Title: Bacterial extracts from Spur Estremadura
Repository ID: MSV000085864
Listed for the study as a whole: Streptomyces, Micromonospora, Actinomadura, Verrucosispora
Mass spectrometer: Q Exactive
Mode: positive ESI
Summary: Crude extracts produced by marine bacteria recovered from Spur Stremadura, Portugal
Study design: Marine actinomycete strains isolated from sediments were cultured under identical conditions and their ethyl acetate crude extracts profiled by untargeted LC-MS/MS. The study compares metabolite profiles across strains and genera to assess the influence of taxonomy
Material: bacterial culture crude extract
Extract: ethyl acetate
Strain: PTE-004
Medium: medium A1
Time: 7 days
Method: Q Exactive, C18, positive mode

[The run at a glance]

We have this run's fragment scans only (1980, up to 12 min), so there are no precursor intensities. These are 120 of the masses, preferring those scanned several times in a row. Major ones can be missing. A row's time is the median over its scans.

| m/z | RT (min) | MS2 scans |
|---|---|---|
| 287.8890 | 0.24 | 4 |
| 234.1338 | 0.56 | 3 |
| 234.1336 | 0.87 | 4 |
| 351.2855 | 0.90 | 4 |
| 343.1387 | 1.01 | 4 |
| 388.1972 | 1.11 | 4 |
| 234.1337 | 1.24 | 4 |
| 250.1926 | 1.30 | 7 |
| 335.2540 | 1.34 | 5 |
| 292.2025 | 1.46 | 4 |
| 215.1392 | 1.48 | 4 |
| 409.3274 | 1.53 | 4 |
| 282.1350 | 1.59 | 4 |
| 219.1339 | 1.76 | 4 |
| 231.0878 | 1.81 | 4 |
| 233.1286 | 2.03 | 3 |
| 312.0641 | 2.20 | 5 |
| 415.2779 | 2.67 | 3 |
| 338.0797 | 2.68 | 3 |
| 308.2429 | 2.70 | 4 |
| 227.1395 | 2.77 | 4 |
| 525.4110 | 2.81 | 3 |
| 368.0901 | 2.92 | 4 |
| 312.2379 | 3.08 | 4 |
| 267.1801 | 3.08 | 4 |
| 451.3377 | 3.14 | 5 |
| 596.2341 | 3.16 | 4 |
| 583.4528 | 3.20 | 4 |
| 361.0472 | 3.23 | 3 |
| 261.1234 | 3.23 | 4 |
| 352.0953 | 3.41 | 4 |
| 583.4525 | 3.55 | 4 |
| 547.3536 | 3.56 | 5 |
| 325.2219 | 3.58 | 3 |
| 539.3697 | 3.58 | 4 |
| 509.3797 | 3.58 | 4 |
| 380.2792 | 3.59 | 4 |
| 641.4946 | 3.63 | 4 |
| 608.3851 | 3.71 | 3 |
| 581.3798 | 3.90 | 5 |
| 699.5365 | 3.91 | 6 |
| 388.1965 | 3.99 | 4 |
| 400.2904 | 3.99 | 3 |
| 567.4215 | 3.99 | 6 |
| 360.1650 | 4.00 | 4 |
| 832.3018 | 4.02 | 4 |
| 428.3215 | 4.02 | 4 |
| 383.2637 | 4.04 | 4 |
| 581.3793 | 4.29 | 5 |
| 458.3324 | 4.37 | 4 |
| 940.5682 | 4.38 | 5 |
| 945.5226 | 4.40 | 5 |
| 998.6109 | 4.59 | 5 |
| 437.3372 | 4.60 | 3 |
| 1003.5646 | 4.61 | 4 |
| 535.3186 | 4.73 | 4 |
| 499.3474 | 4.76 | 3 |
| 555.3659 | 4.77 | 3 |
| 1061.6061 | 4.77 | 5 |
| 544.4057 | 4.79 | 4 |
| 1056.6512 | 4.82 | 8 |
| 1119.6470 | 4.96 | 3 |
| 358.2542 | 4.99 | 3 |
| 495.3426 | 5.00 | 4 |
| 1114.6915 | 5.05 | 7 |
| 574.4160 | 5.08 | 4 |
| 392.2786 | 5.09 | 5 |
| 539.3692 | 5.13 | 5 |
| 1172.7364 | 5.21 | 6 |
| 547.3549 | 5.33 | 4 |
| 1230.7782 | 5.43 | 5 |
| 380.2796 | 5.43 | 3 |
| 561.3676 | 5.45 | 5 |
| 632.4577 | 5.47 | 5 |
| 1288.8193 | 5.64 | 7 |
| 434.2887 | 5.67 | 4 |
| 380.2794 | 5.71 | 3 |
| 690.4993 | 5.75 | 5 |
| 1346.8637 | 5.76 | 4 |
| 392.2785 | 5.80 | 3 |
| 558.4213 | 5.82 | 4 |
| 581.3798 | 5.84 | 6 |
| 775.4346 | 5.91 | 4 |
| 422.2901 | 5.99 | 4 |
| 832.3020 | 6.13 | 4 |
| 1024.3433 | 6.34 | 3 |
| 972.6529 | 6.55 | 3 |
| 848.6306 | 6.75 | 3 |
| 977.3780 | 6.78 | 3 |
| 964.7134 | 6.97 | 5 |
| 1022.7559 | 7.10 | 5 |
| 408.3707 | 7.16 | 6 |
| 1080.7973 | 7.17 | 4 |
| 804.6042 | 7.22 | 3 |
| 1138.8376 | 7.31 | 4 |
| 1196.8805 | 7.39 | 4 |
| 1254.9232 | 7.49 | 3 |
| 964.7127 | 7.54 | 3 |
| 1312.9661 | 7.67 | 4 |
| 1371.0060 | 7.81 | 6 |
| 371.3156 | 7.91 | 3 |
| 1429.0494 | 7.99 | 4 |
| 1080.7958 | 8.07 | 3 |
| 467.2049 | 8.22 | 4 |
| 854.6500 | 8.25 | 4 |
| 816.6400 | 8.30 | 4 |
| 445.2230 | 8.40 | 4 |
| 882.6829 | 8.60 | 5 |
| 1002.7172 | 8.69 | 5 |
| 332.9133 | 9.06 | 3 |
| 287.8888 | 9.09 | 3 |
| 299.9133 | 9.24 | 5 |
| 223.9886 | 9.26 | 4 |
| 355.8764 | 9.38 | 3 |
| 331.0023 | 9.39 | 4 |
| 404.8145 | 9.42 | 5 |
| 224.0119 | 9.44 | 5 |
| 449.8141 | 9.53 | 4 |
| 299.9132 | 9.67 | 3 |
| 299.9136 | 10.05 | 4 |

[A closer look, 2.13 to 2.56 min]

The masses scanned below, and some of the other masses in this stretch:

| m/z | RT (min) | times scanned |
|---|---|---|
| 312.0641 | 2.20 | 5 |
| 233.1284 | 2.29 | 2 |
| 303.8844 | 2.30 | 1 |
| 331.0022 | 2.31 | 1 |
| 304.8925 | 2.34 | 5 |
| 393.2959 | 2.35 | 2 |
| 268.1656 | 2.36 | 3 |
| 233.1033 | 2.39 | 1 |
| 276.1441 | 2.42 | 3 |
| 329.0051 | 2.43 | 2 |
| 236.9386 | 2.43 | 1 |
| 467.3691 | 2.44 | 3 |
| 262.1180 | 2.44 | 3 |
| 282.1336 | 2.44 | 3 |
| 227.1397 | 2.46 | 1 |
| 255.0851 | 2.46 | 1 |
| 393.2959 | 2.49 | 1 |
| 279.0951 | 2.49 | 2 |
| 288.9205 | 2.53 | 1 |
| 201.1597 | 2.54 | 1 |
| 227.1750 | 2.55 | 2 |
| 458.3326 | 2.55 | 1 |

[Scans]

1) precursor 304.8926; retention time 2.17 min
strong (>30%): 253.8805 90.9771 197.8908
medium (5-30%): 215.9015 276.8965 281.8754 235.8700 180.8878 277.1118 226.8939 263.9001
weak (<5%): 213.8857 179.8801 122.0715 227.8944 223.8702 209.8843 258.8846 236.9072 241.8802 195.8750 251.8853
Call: Likely inorganic or metal-containing ion.

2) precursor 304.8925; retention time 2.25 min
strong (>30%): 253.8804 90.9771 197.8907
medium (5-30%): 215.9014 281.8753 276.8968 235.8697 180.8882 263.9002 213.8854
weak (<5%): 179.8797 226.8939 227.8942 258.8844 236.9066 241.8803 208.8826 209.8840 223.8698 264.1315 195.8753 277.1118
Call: Likely inorganic or metal-containing ion.

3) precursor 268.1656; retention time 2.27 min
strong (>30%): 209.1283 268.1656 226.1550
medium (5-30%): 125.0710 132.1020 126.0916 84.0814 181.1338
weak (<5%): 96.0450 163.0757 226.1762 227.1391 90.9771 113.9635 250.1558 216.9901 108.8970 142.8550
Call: C13H22N3O3+; most likely C13H21N3O3 as [M+H]+. No structure assigned.
Possible structures for C13H21N3O3 [M+H]+ (probability): 21% CC(=O)NCCCCC1NC(=O)C2CCCN2C1=O (in silico); 79% none of these
Annotated peaks: 84.0814 C5H10N+; 96.0450 C5H6NO+; 125.0710 C6H9N2O+; 126.0916 C7H12NO+; 132.1020 C6H14NO2+; 181.1338 C10H17N2O+ (loss of C3H5NO2); 209.1283 C11H17N2O2+ (loss of C2H5NO); 226.1550 C11H20N3O2+ (loss of C2H2O); 268.1656 C13H22N3O3+ precursor

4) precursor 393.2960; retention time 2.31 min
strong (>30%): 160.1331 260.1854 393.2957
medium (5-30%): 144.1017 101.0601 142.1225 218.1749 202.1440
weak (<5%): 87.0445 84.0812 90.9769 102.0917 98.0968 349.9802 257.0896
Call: Tentative formulas, best first: C19H41N2O6+ 0.71. If C19H41N2O6+: fragments: 260.1854 C13H26NO4+, 218.1749 C11H24NO3+, 202.1440 C10H20NO3+, 160.1331 C8H18NO2+, 144.1017 C7H14NO2+, 142.1225 C8H16NO+, 101.0601 C5H9O2+, 87.0445 C4H7O2+, 84.0812 C5H10N+.

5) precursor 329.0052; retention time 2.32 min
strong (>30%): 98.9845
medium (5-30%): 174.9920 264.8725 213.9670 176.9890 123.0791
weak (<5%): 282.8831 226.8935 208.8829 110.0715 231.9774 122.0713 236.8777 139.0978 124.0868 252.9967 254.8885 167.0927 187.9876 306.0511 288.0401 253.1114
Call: Likely inorganic or metal-containing ion. A better scan would help confirm this.

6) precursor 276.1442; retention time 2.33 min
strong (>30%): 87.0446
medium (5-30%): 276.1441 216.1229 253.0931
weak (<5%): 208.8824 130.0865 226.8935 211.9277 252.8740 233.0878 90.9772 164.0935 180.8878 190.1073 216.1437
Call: [M+H]+ of C12H21NO6, probably 2-[bis(2-acetyloxyethyl)amino]ethyl acetate, CC(=O)OCCN(CCOC(C)=O)CCOC(C)=O. Class: Carboxylic acids and derivatives.
Possible structures for C12H21NO6 [M+H]+ (probability): 75% 2-[bis(2-acetyloxyethyl)amino]ethyl acetate, CC(=O)OCCN(CCOC(C)=O)CCOC(C)=O; 25% none of these
Annotated peaks: 87.0446 C4H7O2+ (*CCOC(C)=O); 216.1229 C10H18NO4+ (*CCN(CCOC(C)=O)CCOC(C)=O); 276.1441 C12H22NO6+ precursor

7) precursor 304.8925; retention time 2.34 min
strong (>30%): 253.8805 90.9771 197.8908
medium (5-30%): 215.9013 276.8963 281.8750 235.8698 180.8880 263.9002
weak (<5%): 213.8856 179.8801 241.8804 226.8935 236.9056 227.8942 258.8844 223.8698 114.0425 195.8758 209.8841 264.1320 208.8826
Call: Likely inorganic or metal-containing ion.

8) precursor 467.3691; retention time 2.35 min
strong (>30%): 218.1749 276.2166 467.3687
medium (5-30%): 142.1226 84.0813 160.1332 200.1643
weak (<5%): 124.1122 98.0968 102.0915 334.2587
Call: Ion formula probably C23H51N2O7+.
Annotated peaks: 84.0813 C5H10N+; 142.1226 C8H16NO+; 160.1332 C8H18NO2+; 200.1643 C11H22NO2+; 218.1749 C11H24NO3+; 276.2166 C14H30NO4+; 467.3687 C23H51N2O7+ precursor

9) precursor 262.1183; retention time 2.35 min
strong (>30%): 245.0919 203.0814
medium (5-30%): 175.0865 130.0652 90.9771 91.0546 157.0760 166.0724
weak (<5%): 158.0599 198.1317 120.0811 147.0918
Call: Composition C13H16N3O3+; not identified further.
Annotated peaks: 91.0546 C7H7+; 130.0652 C9H8N+; 157.0760 C10H9N2+; 175.0865 C10H11N2O+ (loss of C3H5NO2); 203.0814 C11H11N2O2+ (loss of C2H5NO); 245.0919 C13H13N2O3+ (loss of NH3)

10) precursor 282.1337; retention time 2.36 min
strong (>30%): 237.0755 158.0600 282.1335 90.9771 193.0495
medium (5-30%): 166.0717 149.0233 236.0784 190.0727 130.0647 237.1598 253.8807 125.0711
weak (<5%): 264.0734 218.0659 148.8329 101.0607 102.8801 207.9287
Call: Ion formula probably C14H20NO5+. A better scan would help confirm this.
Annotated peaks: 130.0647 C9H8N+; 149.0233 C8H5O3+; 166.0717 C5H12NO5+; 193.0495 C10H9O4+ (loss of C4H11NO); 237.0755 C12H13O5+ (loss of C2H7N); 282.1335 C14H20NO5+ precursor

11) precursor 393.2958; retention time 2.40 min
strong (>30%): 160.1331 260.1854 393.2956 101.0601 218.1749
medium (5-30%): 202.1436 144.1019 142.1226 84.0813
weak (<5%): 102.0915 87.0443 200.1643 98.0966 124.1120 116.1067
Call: Tentative formulas, best first: C19H41N2O6+ 0.77. If C19H41N2O6+: fragments: 260.1854 C13H26NO4+, 218.1749 C11H24NO3+, 202.1436 C10H20NO3+, 160.1331 C8H18NO2+, 144.1019 C7H14NO2+, 142.1226 C8H16NO+, 101.0601 C5H9O2+, 84.0813 C5H10N+.

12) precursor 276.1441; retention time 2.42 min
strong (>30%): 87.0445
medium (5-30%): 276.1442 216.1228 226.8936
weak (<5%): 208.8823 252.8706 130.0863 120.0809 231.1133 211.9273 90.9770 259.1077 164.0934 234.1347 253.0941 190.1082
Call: [M+H]+ of C12H21NO6, probably 2-[bis(2-acetyloxyethyl)amino]ethyl acetate, CC(=O)OCCN(CCOC(C)=O)CCOC(C)=O.
Possible structures for C12H21NO6 [M+H]+ (probability): 74% 2-[bis(2-acetyloxyethyl)amino]ethyl acetate, CC(=O)OCCN(CCOC(C)=O)CCOC(C)=O; 26% none of these
Annotated peaks: 87.0445 C4H7O2+ (*CCOC(C)=O); 216.1228 C10H18NO4+ (*CCN(CCOC(C)=O)CCOC(C)=O); 276.1442 C12H22NO6+ precursor

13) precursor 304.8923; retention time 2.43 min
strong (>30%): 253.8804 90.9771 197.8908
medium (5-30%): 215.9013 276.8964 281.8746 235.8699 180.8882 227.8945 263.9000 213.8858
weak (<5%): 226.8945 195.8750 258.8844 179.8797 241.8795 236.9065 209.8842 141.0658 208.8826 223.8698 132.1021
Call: Likely inorganic or metal-containing ion.

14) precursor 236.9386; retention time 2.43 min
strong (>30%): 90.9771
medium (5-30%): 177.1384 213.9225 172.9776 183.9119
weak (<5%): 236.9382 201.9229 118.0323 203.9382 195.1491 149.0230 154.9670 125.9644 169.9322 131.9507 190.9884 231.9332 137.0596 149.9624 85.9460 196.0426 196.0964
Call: Likely inorganic or metal-containing ion.

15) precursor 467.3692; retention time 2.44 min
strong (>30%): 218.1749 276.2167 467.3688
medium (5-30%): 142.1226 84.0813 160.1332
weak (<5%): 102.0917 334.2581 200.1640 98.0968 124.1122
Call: Ion formula probably C23H51N2O7+.
Annotated peaks: 84.0813 C5H10N+; 142.1226 C8H16NO+; 160.1332 C8H18NO2+; 218.1749 C11H24NO3+; 276.2167 C14H30NO4+; 467.3688 C23H51N2O7+ precursor

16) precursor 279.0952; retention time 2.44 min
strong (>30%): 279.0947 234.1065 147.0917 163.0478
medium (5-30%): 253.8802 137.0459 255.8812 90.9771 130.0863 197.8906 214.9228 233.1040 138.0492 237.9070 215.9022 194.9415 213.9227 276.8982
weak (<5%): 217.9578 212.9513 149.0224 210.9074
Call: Fragments with one fitting formula: 147.0917 C9H11N2+.

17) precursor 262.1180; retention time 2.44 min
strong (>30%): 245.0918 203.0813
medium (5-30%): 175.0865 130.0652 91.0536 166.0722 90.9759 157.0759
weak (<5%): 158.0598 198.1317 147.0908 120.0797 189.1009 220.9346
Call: Composition C13H16N3O3+; not identified further.
Annotated peaks: 91.0536 C7H7+; 130.0652 C9H8N+; 157.0759 C10H9N2+; 158.0598 C10H8NO+; 175.0865 C10H11N2O+ (loss of C3H5NO2); 203.0813 C11H11N2O2+ (loss of C2H5NO); 245.0918 C13H13N2O3+ (loss of NH3)

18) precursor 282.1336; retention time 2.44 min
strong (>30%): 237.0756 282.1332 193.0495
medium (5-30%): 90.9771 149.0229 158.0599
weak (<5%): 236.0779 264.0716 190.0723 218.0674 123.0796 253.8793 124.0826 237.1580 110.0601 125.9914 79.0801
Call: Composition C14H20NO5+; not identified further. A better scan would help confirm this.
Annotated peaks: 149.0229 C8H5O3+; 193.0495 C10H9O4+ (loss of C4H11NO); 237.0756 C12H13O5+ (loss of C2H7N); 282.1332 C14H20NO5+ precursor

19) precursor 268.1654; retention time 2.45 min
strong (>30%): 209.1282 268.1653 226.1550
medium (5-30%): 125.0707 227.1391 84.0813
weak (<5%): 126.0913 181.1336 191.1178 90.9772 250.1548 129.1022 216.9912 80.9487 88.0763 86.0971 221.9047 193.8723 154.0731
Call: C13H22N3O3+; most likely C13H21N3O3 as [M+H]+. No structure assigned.
Possible structures for C13H21N3O3 [M+H]+ (probability): 21% CC(=O)NCCCCC1NC(=O)C2CCCN2C1=O (in silico); 79% none of these
Annotated peaks: 84.0813 C5H10N+; 125.0707 C6H9N2O+; 126.0913 C7H12NO+; 209.1282 C11H17N2O2+ (loss of C2H5NO); 226.1550 C11H20N3O2+ (loss of C2H2O); 227.1391 C11H19N2O3+ (loss of C2H3N); 268.1653 C13H22N3O3+ precursor

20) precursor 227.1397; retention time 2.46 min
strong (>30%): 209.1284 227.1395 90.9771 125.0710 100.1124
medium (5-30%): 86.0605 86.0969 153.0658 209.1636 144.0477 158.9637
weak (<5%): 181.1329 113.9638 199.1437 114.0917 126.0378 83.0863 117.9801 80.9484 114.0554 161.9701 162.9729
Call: C11H19N2O3+; most likely C11H18N2O3 as [M+H]+. No structure assigned.
Possible structures for C11H18N2O3 [M+H]+ (probability): 16% CC(C)CC1NC(=O)C2C(O)CCN2C1=O; 8% cyclo(2-Hydroxy-Pro-Leu), CC(C)CC1NC(=O)C2(O)CCCN2C1=O; 4% CC(C)CC1N=C(O)C2CCC(O)N2C1=O; 72% none of these
Annotated peaks: 86.0605 C4H8NO+; 86.0969 C5H12N+; 100.1124 C6H14N+; 125.0710 C6H9N2O+; 153.0658 C7H9N2O2+ (loss of C4H10O); 181.1329 C10H17N2O+ (loss of CH2O2); 209.1284 C11H17N2O2+ (loss of H2O); 227.1395 C11H19N2O3+ precursor

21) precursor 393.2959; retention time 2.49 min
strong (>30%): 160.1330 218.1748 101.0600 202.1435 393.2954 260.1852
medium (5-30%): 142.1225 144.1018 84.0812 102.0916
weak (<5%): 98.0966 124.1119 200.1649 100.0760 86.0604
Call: Tentative formulas, best first: C19H41N2O6+ 0.76. If C19H41N2O6+: fragments: 260.1852 C13H26NO4+, 218.1748 C11H24NO3+, 202.1435 C10H20NO3+, 160.1330 C8H18NO2+, 144.1018 C7H14NO2+, 142.1225 C8H16NO+, 102.0916 C5H12NO+, 101.0600 C5H9O2+, 84.0812 C5H10N+.

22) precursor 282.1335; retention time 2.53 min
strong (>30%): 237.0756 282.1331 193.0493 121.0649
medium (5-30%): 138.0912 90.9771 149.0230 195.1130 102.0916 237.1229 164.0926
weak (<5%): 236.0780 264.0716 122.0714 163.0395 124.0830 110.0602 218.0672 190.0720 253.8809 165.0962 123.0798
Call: Ion formula probably C14H20NO5+.
Annotated peaks: 102.0916 C5H12NO+; 121.0649 C8H9O+; 138.0912 C8H12NO+; 149.0230 C8H5O3+; 164.0926 C6H14NO4+; 193.0493 C10H9O4+ (loss of C4H11NO); 237.0756 C12H13O5+ (loss of C2H7N); 282.1331 C14H20NO5+ precursor

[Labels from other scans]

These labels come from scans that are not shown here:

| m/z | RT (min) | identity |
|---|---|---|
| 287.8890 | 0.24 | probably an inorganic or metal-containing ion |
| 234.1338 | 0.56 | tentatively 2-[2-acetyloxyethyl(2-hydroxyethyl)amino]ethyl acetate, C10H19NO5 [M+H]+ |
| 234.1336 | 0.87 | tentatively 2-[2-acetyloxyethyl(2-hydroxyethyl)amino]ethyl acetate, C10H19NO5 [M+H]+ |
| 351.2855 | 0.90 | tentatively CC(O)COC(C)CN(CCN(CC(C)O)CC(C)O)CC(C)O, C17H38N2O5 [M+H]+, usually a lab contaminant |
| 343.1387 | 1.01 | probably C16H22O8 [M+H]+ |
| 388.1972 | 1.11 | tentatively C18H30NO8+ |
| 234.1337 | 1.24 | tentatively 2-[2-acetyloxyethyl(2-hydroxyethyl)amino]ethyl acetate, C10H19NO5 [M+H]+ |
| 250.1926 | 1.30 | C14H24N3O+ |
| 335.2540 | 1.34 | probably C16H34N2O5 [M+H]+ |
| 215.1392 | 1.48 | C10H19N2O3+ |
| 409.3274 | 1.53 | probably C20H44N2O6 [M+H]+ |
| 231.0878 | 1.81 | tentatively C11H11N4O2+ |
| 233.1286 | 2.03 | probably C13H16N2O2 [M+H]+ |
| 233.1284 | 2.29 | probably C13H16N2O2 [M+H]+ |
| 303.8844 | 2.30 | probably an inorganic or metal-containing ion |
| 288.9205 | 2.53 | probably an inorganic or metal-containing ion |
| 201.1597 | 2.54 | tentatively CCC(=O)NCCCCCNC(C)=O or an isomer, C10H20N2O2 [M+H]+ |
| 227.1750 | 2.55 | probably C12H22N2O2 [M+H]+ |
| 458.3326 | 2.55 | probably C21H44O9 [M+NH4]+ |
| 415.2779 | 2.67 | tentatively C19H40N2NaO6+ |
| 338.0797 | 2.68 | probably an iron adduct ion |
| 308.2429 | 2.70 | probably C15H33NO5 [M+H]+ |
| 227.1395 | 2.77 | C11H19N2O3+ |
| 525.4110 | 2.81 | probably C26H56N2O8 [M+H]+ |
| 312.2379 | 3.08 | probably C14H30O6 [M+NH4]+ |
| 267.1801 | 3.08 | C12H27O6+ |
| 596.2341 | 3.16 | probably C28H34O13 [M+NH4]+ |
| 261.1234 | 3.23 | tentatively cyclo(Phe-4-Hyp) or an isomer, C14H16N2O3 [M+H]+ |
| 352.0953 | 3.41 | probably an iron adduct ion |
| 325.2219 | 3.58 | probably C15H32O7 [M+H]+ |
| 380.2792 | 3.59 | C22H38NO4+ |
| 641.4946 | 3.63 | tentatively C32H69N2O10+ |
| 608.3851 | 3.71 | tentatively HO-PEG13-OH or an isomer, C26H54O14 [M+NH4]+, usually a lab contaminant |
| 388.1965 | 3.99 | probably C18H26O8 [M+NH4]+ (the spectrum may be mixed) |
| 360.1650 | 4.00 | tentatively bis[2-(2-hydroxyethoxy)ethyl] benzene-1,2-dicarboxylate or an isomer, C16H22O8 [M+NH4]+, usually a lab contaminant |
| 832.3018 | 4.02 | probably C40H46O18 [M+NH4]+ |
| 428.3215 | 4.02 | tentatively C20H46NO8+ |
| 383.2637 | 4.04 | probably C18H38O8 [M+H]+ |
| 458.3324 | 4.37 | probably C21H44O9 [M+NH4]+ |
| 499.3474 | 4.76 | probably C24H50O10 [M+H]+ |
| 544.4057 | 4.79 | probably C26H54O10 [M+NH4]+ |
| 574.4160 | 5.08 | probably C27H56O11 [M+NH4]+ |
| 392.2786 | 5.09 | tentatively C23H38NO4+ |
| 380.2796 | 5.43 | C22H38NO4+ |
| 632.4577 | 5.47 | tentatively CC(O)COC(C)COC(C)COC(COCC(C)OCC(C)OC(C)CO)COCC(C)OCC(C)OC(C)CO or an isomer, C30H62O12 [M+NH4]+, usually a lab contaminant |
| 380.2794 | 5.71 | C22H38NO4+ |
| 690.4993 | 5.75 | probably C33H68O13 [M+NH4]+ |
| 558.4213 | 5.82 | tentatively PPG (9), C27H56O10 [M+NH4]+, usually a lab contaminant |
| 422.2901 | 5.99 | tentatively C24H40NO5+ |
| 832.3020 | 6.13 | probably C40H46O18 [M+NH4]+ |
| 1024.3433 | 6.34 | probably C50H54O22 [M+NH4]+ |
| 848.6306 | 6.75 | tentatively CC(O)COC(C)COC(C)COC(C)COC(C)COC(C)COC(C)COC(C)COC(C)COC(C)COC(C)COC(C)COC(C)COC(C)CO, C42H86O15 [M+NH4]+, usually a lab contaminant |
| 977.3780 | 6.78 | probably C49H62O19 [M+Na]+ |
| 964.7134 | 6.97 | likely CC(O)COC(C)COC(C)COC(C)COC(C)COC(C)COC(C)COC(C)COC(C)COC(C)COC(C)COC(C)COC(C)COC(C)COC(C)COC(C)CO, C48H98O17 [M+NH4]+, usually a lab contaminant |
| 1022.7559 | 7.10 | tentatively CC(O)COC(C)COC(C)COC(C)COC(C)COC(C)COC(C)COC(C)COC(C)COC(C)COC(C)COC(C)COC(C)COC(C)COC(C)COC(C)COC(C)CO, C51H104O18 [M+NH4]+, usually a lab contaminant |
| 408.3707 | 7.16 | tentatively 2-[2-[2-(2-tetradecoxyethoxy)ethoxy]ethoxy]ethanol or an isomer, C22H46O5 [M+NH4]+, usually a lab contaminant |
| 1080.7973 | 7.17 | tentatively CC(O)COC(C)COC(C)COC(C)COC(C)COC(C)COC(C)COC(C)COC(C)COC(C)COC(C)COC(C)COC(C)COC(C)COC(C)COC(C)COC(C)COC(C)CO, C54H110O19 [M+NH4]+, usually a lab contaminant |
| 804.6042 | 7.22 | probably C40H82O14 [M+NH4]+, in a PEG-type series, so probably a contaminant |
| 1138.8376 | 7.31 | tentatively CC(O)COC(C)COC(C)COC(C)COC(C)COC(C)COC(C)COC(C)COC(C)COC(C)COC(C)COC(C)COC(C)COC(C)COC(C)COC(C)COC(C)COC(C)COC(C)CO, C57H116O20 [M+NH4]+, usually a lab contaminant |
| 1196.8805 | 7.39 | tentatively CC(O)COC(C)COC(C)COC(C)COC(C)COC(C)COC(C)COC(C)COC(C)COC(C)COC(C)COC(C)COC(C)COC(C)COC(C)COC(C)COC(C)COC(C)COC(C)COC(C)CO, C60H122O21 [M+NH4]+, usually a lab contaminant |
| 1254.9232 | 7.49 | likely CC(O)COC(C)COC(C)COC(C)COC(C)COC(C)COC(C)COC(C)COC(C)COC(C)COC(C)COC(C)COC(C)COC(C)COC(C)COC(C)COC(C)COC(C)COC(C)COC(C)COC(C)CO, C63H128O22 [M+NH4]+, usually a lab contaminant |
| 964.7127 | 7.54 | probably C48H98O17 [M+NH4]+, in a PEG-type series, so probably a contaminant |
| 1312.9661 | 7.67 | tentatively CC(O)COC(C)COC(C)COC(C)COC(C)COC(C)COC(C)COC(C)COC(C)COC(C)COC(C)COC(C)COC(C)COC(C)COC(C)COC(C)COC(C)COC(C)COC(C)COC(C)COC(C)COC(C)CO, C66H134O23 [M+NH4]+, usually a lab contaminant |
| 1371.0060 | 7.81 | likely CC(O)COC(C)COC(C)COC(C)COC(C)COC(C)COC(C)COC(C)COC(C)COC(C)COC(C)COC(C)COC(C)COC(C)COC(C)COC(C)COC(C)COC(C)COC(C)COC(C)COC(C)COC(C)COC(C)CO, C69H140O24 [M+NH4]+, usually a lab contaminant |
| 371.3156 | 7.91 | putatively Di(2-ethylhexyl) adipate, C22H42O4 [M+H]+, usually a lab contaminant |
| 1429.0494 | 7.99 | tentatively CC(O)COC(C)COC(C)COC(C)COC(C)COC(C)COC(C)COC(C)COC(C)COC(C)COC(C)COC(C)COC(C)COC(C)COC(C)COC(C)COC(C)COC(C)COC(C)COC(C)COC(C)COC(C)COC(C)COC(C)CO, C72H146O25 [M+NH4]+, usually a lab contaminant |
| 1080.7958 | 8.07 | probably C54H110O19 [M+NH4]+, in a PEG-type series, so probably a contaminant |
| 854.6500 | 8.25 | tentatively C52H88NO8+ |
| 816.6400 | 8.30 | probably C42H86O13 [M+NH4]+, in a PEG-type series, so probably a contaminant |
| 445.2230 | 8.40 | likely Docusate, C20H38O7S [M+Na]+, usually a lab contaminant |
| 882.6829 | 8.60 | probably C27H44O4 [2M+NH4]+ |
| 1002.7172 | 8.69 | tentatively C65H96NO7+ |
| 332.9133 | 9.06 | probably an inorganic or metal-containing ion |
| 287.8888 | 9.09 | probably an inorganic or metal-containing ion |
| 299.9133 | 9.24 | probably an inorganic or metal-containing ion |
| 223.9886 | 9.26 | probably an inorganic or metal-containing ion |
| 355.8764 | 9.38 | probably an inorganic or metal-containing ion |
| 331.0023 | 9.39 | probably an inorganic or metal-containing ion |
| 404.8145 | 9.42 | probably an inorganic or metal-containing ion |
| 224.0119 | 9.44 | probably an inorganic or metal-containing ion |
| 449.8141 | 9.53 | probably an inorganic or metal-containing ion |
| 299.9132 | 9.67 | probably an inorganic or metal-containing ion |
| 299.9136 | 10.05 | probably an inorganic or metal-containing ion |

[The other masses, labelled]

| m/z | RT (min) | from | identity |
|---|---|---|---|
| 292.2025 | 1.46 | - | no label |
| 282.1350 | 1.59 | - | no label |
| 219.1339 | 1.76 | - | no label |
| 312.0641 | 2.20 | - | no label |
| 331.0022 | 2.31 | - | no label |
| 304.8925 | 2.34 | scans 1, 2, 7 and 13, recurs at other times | probably an inorganic or metal-containing ion (perhaps background, or a peak's tail) |
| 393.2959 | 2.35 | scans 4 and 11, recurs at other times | no label (perhaps background, or a peak's tail) |
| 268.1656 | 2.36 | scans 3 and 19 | probably C13H21N3O3 [M+H]+ |
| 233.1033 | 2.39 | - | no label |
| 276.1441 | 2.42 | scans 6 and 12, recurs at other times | likely 2-[bis(2-acetyloxyethyl)amino]ethyl acetate, C12H21NO6 [M+H]+, usually a lab contaminant (perhaps background, or a peak's tail) |
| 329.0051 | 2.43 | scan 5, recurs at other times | probably an inorganic or metal-containing ion (perhaps background, or a peak's tail) |
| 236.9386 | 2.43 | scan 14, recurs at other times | probably an inorganic or metal-containing ion (perhaps background, or a peak's tail) |
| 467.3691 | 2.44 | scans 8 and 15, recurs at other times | tentatively C23H51N2O7+ (perhaps background, or a peak's tail) |
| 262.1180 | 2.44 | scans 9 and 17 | C13H16N3O3+ |
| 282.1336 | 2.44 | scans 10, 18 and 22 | tentatively C14H20NO5+ |
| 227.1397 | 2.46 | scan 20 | probably C11H18N2O3 [M+H]+ |
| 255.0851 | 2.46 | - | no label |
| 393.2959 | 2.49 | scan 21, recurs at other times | no label (perhaps background, or a peak's tail) |
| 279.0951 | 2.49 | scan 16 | no label |
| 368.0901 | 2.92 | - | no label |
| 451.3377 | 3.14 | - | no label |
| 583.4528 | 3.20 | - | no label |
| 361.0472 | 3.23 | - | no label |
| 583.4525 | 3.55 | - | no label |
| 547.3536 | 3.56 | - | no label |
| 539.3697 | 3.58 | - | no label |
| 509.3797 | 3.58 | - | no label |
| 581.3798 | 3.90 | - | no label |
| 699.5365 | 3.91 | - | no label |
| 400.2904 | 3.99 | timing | probably [M+NH4]+ of the molecule that gives 383.2637 (C18H38O8) |
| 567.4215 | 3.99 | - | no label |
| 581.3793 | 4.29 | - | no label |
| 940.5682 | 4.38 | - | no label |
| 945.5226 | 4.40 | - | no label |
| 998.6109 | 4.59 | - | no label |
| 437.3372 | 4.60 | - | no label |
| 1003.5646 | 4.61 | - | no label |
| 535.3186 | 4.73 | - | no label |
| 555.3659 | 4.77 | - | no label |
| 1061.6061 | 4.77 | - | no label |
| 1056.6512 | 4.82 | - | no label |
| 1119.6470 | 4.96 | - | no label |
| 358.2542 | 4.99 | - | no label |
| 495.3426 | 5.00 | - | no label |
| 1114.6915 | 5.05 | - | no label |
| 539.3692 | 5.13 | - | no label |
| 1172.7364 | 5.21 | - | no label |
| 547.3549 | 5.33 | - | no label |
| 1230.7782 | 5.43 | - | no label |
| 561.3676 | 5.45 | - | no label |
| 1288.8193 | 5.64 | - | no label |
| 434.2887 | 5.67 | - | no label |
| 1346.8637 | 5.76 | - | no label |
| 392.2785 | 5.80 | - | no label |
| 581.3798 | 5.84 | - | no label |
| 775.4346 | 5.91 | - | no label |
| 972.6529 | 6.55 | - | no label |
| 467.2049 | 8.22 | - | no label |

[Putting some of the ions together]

- At 4.04 min, 2 masses probably come from one molecule, C18H38O8: 383.2637 [M+H]+ and 400.2904 [M+NH4]+.